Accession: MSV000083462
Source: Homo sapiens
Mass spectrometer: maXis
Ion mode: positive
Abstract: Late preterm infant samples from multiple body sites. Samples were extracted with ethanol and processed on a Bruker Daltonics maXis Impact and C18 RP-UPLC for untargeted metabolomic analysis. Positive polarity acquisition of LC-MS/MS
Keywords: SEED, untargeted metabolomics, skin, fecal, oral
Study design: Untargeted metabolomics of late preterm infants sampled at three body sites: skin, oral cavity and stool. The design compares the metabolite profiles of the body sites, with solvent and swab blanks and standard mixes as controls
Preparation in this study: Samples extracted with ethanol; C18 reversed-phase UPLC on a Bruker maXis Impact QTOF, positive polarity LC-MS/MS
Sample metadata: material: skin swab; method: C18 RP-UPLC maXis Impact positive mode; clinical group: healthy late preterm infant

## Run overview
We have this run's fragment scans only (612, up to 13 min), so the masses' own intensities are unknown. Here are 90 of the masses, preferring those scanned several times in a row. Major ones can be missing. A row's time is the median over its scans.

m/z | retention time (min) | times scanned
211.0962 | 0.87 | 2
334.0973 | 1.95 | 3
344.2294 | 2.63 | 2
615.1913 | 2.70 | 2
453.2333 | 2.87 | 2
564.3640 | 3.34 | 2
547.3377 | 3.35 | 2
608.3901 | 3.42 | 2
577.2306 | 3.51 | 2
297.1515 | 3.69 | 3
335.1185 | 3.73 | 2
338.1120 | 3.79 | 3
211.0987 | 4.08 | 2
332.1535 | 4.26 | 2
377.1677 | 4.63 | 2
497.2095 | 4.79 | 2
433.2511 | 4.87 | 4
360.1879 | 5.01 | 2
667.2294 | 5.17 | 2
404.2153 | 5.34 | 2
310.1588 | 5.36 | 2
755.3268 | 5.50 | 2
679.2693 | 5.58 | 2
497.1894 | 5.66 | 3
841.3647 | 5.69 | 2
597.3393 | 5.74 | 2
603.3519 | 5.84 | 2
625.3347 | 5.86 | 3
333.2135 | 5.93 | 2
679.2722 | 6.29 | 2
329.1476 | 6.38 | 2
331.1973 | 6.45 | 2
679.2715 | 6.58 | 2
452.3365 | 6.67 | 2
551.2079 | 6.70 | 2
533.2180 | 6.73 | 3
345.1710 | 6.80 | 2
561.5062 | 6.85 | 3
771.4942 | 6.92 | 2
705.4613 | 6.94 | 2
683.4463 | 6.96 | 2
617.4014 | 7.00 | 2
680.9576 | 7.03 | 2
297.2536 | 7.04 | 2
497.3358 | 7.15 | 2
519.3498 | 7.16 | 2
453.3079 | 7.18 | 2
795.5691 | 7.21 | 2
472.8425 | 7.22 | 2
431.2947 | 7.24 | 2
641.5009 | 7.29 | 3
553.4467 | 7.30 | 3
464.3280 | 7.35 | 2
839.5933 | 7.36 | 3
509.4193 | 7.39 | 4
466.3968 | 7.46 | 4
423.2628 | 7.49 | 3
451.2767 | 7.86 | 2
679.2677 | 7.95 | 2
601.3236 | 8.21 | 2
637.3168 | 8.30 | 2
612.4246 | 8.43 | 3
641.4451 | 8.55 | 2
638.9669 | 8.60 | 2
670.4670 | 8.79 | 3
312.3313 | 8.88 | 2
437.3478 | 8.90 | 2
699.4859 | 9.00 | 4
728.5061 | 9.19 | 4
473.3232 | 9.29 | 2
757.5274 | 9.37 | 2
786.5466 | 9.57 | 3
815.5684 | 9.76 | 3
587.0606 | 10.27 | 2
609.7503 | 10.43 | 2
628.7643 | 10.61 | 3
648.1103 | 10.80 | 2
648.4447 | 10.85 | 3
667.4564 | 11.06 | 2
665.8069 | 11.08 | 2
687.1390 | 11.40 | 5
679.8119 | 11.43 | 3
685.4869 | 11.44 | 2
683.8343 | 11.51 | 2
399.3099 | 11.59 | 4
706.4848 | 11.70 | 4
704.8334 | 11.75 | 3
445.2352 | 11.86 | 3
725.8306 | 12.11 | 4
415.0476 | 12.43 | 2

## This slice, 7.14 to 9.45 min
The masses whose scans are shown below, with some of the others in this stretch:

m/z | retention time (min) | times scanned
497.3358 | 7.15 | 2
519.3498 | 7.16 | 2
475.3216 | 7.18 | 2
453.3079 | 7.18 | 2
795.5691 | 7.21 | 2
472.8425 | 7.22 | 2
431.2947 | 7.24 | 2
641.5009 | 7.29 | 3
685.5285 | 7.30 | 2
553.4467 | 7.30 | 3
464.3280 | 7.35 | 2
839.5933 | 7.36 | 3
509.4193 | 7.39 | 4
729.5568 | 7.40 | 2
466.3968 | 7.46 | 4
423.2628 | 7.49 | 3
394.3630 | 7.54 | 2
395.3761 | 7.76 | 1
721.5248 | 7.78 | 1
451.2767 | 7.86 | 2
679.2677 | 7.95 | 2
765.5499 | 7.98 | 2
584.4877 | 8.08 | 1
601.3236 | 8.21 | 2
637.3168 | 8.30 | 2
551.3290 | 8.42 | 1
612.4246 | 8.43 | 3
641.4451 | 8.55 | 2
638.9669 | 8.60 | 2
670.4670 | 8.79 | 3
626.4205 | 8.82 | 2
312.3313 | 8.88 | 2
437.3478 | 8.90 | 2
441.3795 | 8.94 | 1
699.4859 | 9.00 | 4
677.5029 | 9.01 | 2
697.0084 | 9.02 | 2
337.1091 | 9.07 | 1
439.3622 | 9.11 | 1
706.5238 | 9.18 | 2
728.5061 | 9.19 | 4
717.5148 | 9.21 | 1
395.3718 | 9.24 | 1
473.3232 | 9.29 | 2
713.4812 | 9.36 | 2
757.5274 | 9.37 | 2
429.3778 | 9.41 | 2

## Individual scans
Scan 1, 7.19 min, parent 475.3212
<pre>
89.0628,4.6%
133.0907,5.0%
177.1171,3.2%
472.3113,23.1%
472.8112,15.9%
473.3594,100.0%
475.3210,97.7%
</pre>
Ion formula probably C27H43N2O5+. The call may need more than this one scan. Some main peaks are unassigned, so the spectrum may be mixed.

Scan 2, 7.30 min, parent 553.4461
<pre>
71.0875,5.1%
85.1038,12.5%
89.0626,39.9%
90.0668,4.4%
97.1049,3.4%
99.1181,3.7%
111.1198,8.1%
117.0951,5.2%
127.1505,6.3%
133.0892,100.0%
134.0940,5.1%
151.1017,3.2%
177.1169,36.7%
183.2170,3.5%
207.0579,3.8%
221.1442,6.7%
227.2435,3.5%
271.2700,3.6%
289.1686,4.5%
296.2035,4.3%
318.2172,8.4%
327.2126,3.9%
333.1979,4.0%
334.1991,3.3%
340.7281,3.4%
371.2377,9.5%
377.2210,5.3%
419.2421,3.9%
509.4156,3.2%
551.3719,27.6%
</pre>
Ion formula probably C28H61N2O8+. This ion alone may not settle the call. (p = 0.83).
Peak assignments: m/z 371.2377 C15H35N2O8+; m/z 296.2035 C20H26NO+; m/z 71.0875 C5H11+

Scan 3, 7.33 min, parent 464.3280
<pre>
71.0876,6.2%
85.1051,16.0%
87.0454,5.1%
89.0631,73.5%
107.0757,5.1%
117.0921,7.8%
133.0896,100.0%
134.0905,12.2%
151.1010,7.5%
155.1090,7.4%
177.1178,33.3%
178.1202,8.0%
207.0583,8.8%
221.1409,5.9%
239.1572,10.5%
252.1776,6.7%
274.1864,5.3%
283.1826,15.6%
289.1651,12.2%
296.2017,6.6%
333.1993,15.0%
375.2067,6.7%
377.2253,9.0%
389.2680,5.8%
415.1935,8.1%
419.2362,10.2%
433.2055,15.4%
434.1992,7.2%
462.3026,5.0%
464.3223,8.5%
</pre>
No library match. Formula: undetermined. Fragments with one fitting formula: 87.0454 C4H7O2+, 71.0876 C5H11+.

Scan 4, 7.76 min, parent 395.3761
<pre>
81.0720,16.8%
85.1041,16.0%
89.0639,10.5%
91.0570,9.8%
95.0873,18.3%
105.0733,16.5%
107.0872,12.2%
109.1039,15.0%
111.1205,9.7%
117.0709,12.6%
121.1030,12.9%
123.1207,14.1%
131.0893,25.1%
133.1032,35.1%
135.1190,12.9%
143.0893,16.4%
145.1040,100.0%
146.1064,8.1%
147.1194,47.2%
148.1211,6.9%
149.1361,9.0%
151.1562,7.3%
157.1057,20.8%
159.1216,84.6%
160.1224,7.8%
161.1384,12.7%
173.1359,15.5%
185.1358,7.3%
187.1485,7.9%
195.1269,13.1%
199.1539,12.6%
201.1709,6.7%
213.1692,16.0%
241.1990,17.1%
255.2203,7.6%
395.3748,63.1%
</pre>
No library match. Formula: undetermined. Fragments with one fitting formula: 135.1190 C10H15+, 121.1030 C9H13+, 107.0872 C8H11+, 95.0873 C7H11+.

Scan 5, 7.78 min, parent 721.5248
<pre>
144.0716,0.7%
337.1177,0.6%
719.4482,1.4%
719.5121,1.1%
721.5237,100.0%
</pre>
Ion formula probably C40H74NaO9+. This ion alone may not settle the call.

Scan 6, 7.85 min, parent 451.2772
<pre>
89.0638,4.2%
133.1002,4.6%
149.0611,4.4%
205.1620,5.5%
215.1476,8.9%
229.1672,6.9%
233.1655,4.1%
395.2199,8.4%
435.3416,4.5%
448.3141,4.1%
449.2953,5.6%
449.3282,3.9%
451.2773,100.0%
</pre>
Ion formula probably C27H40NaO4+. This ion alone may not settle the call.

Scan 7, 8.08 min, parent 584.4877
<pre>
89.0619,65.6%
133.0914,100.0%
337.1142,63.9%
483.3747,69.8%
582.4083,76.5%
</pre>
Ion formula probably C34H66NO6+.

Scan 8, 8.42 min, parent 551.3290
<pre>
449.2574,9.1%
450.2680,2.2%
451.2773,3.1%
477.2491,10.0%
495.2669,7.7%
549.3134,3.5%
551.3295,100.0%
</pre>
Likely formula C33H43FN2O4 ([M+H]+, ion C33H44FN2O4+). This scan alone may not settle the call. (p = 0.71).
Candidates for C33H43FN2O4 [M+H]+, with the chance of each: Cc1nc2c(cc(C3CCC(C)(C)CC3)n2C)c(-c2cc(F)c3c(c2C)CCCO3)c1C(OC(C)(C)C)C(=O)O, p=27%; not listed, p=73%
Peak assignments: m/z 551.3295 precursor; m/z 495.2669 C29H36FN2O4+; m/z 477.2491 C30H34FO4+; m/z 450.2680 C28H36NO4+

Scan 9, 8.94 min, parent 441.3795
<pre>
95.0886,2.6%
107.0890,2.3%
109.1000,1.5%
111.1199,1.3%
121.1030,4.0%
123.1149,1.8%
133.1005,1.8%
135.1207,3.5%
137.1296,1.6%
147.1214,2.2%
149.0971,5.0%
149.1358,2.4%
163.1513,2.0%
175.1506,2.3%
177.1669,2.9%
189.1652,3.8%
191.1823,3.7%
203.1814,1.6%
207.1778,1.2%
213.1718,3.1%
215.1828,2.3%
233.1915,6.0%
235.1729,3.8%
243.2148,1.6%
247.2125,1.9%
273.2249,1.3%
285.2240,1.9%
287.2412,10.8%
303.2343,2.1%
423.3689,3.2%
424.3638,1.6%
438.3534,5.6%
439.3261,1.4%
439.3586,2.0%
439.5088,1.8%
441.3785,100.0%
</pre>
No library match. Formula: undetermined. Mass differences fit H2O to 423.3689. Fragments with one fitting formula: 121.1030 C9H13+.

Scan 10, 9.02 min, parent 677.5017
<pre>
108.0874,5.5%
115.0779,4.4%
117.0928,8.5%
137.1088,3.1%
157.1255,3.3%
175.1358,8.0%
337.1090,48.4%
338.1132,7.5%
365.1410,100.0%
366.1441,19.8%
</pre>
Ion formula probably C37H70N2NaO7+. This scan alone may not settle the call.

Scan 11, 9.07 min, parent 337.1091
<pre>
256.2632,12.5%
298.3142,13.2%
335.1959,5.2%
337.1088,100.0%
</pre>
Ion formula probably C18H18NaO5+. This scan alone may not settle the call.

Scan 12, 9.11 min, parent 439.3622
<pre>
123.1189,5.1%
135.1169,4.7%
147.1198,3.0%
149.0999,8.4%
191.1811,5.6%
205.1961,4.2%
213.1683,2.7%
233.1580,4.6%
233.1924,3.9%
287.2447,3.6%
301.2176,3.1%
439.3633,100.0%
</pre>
The ion is C30H47O2+. This scan alone may not settle the call. (p = 0.97).
Peak assignments: m/z 301.2176 C20H29O2+; m/z 233.1924 C16H25O+; m/z 205.1961 C15H25+; m/z 191.1811 C14H23+; m/z 135.1169 C10H15+; m/z 123.1189 C9H15+

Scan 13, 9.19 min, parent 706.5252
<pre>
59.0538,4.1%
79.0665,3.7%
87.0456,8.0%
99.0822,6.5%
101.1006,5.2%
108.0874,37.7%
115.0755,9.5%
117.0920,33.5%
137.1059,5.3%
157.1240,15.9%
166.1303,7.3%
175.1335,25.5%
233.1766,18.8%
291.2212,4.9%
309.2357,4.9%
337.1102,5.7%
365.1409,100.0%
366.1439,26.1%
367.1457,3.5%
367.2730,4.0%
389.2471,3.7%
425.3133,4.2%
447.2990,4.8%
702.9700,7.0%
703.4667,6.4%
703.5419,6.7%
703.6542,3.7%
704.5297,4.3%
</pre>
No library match. Formula: undetermined. Fragments with one fitting formula: 99.0822 C6H11O+, 87.0456 C4H7O2+.

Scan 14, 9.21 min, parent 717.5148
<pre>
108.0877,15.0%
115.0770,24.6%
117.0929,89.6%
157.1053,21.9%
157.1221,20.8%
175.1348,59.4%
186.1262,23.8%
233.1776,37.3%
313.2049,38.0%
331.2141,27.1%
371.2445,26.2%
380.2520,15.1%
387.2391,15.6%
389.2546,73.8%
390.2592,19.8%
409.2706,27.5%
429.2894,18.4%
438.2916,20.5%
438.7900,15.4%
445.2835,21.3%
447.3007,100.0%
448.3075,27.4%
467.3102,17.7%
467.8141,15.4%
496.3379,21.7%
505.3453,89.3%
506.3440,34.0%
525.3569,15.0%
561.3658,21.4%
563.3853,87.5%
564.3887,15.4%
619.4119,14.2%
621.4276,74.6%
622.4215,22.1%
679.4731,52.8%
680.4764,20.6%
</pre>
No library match. Formula: undetermined. Fragments with one fitting formula: 117.0929 C6H13O2+.

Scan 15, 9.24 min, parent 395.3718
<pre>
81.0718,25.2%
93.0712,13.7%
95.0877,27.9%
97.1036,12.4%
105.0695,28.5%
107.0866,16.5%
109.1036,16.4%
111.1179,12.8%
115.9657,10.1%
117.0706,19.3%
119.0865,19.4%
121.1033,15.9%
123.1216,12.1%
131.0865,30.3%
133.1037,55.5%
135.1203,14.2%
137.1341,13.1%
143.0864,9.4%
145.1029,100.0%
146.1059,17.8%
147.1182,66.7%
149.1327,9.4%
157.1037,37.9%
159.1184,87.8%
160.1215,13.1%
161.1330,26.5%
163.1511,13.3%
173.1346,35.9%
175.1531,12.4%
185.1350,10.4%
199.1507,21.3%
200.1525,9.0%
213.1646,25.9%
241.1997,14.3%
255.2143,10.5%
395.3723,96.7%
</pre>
Ion formula probably C29H47+. (p = 0.85). Likely class: Steroids and steroid derivatives. This scan alone may not settle the call.
Candidates, with the chance of each: Ikshusterol, CCC(CCC(C)C1CCC2C3C(O)C=C4CC(O)CCC4(C)C3CCC12C)C(C)C as [M+H-2H2O]+, p=15%; Stigmast-4-ene-3,6-diol, CCC(CCC(C)C1CCC2C3CC(O)C4=CC(O)CCC4(C)C3CCC12C)C(C)C as [M+H-2H2O]+, p=4%; CCC(CCC(C)C1CCC2C3C=CC4=CC=CCC4(C)C3CCC12C)C(C)C as [M+H]+, p=3%; not listed, p=78%
Peak assignments: m/z 395.3723 precursor; m/z 255.2143 C19H27+; m/z 213.1646 C16H21+; m/z 199.1507 C15H19+; m/z 185.1350 C14H17+; m/z 173.1346 C13H17+; m/z 161.1330 C12H17+; m/z 159.1184 C12H15+; m/z 149.1327 C11H17+; m/z 147.1182 C11H15+; m/z 145.1029 C11H13+; m/z 143.0864 C11H11+; m/z 137.1341 C10H17+; m/z 131.0865 C10H11+; m/z 119.0865 C9H11+; m/z 117.0706 C9H9+; m/z 111.1179 C8H15+; m/z 107.0866 C8H11+; m/z 105.0695 C8H9+; m/z 93.0712 C7H9+; m/z 81.0718 C6H9+

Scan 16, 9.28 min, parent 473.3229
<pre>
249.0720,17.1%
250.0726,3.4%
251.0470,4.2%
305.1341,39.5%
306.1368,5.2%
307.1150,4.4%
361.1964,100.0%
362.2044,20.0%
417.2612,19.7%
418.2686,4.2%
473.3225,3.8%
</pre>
Likely formula C29H45O3P ([M+H]+, ion C29H46O3P+). (p = 0.77). Likely class: Benzene and substituted derivatives. This scan alone may not settle the call.
Candidates for C29H45O3P [M+H]+, with the chance of each: CC(C)(C)c1ccc(OP(C)(=O)Oc2ccc(C(C)(C)C)cc2C(C)(C)C)c(C(C)(C)C)c1, p=18%; bis(2,4-ditert-butylphenyl) methyl phosphite, COP(Oc1ccc(C(C)(C)C)cc1C(C)(C)C)Oc1ccc(C(C)(C)C)cc1C(C)(C)C, p=10%; Cc1cc(C(C)(C)C)c(OP(O)Oc2ccc(C(C)(C)C)cc2C(C)(C)C)c(C(C)(C)C)c1, p=8%; not listed, p=64%
Peak assignments: m/z 473.3225 precursor; m/z 361.1964 C21H30O3P+; m/z 305.1341 C17H22O3P+

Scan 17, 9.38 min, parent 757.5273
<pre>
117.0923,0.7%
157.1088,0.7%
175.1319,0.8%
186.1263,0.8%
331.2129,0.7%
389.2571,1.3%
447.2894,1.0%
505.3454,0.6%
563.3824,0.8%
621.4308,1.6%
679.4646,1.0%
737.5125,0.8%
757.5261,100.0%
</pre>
Ion formula probably C42H75N2NaO6P+. This ion alone may not settle the call. (p = 0.87).
Peak assignments: m/z 757.5261 precursor; m/z 175.1319 C9H19O3+; m/z 117.0923 C6H13O2+

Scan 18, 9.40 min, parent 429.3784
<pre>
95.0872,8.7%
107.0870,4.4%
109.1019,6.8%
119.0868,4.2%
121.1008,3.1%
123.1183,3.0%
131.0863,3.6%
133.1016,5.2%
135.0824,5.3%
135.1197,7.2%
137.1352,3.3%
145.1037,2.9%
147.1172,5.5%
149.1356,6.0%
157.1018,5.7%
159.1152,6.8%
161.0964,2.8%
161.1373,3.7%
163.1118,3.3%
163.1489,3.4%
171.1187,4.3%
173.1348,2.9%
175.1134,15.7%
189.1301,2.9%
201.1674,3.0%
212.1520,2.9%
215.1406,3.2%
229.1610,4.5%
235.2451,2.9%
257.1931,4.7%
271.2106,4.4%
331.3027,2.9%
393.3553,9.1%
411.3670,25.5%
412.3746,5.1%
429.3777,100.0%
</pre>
Likely formula C29H48O2 ([M+H]+, ion C29H49O2+). (p = 0.81). Likely class: Steroids and steroid derivatives. This scan alone may not settle the call.
Candidates for C29H48O2 [M+H]+, with the chance of each: CCC(CCC(C)C1CCC2C3C(=O)C=C4CC(O)CCC4(C)C3CCC12C)C(C)C, p=27%; CCC(CCC(C)C1CCC2C3C(C=O)=C4CC(O)CCC4(C)C3CCC12C)C(C)C, p=8%; Stigmastane-3,6-dione, CCC(CCC(C)C1CCC2C3CC(=O)C4CC(=O)CCC4(C)C3CCC12C)C(C)C, p=4%; CCC(CCC(C)C1CCC2C3C(=O)C(=O)C4CCCCC4(C)C3CCC12C)C(C)C, p=3%; not listed, p=58%
Peak assignments: m/z 429.3777 precursor; m/z 411.3670 C29H47O+; m/z 393.3553 C29H45+; m/z 331.3027 C23H39O+; m/z 257.1931 C18H25O+; m/z 235.2451 C17H31+; m/z 229.1610 C16H21O+; m/z 175.1134 C12H15O+; m/z 173.1348 C13H17+; m/z 171.1187 C13H15+; m/z 163.1489 C12H19+; m/z 163.1118 C11H15O+; m/z 161.0964 C11H13O+; m/z 159.1152 C12H15+; m/z 157.1018 C12H13+; m/z 147.1172 C11H15+; m/z 135.0824 C9H11O+; m/z 133.1016 C10H13+; m/z 131.0863 C10H11+; m/z 123.1183 C9H15+; m/z 121.1008 C9H13+; m/z 119.0868 C9H11+; m/z 109.1019 C8H13+; m/z 107.0870 C8H11+; m/z 95.0872 C7H11+

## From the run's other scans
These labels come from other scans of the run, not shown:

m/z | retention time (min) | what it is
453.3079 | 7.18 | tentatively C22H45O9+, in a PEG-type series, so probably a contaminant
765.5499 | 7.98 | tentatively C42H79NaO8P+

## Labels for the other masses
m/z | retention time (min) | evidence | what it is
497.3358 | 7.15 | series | likely an ethoxylated polymer, one of a series 44.026 Da apart in neutral mass
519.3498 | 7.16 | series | likely an ethoxylated polymer, one of a series 44.026 Da apart in neutral mass
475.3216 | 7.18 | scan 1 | tentatively C27H43N2O5+ (the spectrum may be mixed)
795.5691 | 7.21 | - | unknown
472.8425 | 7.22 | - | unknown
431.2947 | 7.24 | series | likely an ethoxylated polymer, one of a series 44.026 Da apart in neutral mass
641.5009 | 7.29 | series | likely an ethoxylated polymer, one of a series 44.026 Da apart in neutral mass
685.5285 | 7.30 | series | likely an ethoxylated polymer, one of a series 44.026 Da apart in neutral mass
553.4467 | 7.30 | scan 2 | tentatively C28H61N2O8+
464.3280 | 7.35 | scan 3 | unknown
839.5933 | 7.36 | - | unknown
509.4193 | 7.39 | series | likely an ethoxylated polymer, one of a series 44.026 Da apart in neutral mass
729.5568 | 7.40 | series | likely an ethoxylated polymer, one of a series 44.026 Da apart in neutral mass
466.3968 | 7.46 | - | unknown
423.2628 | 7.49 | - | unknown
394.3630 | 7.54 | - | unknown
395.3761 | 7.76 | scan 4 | unknown
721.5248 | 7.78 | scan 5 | tentatively C40H74NaO9+
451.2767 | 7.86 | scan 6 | tentatively C27H40NaO4+
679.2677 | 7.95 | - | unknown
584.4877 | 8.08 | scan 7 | tentatively C34H66NO6+
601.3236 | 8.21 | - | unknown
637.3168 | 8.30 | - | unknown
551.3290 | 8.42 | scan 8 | probably C33H43FN2O4 [M+H]+
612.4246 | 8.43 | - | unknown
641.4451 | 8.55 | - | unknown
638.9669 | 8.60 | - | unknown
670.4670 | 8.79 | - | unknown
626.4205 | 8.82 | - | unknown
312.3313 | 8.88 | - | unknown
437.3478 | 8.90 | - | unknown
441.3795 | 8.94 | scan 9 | unknown
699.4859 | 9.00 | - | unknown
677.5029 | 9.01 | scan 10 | tentatively C37H70N2NaO7+
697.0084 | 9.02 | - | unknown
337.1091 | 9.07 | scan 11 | tentatively C18H18NaO5+
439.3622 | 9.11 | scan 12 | probably C30H47O2+
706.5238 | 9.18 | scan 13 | unknown
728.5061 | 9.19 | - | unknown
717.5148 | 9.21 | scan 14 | unknown
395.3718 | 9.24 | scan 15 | tentatively C29H47+
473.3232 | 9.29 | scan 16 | probably C29H45O3P [M+H]+
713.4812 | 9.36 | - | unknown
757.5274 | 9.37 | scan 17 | tentatively C42H75N2NaO6P+
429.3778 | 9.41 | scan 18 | probably C29H48O2 [M+H]+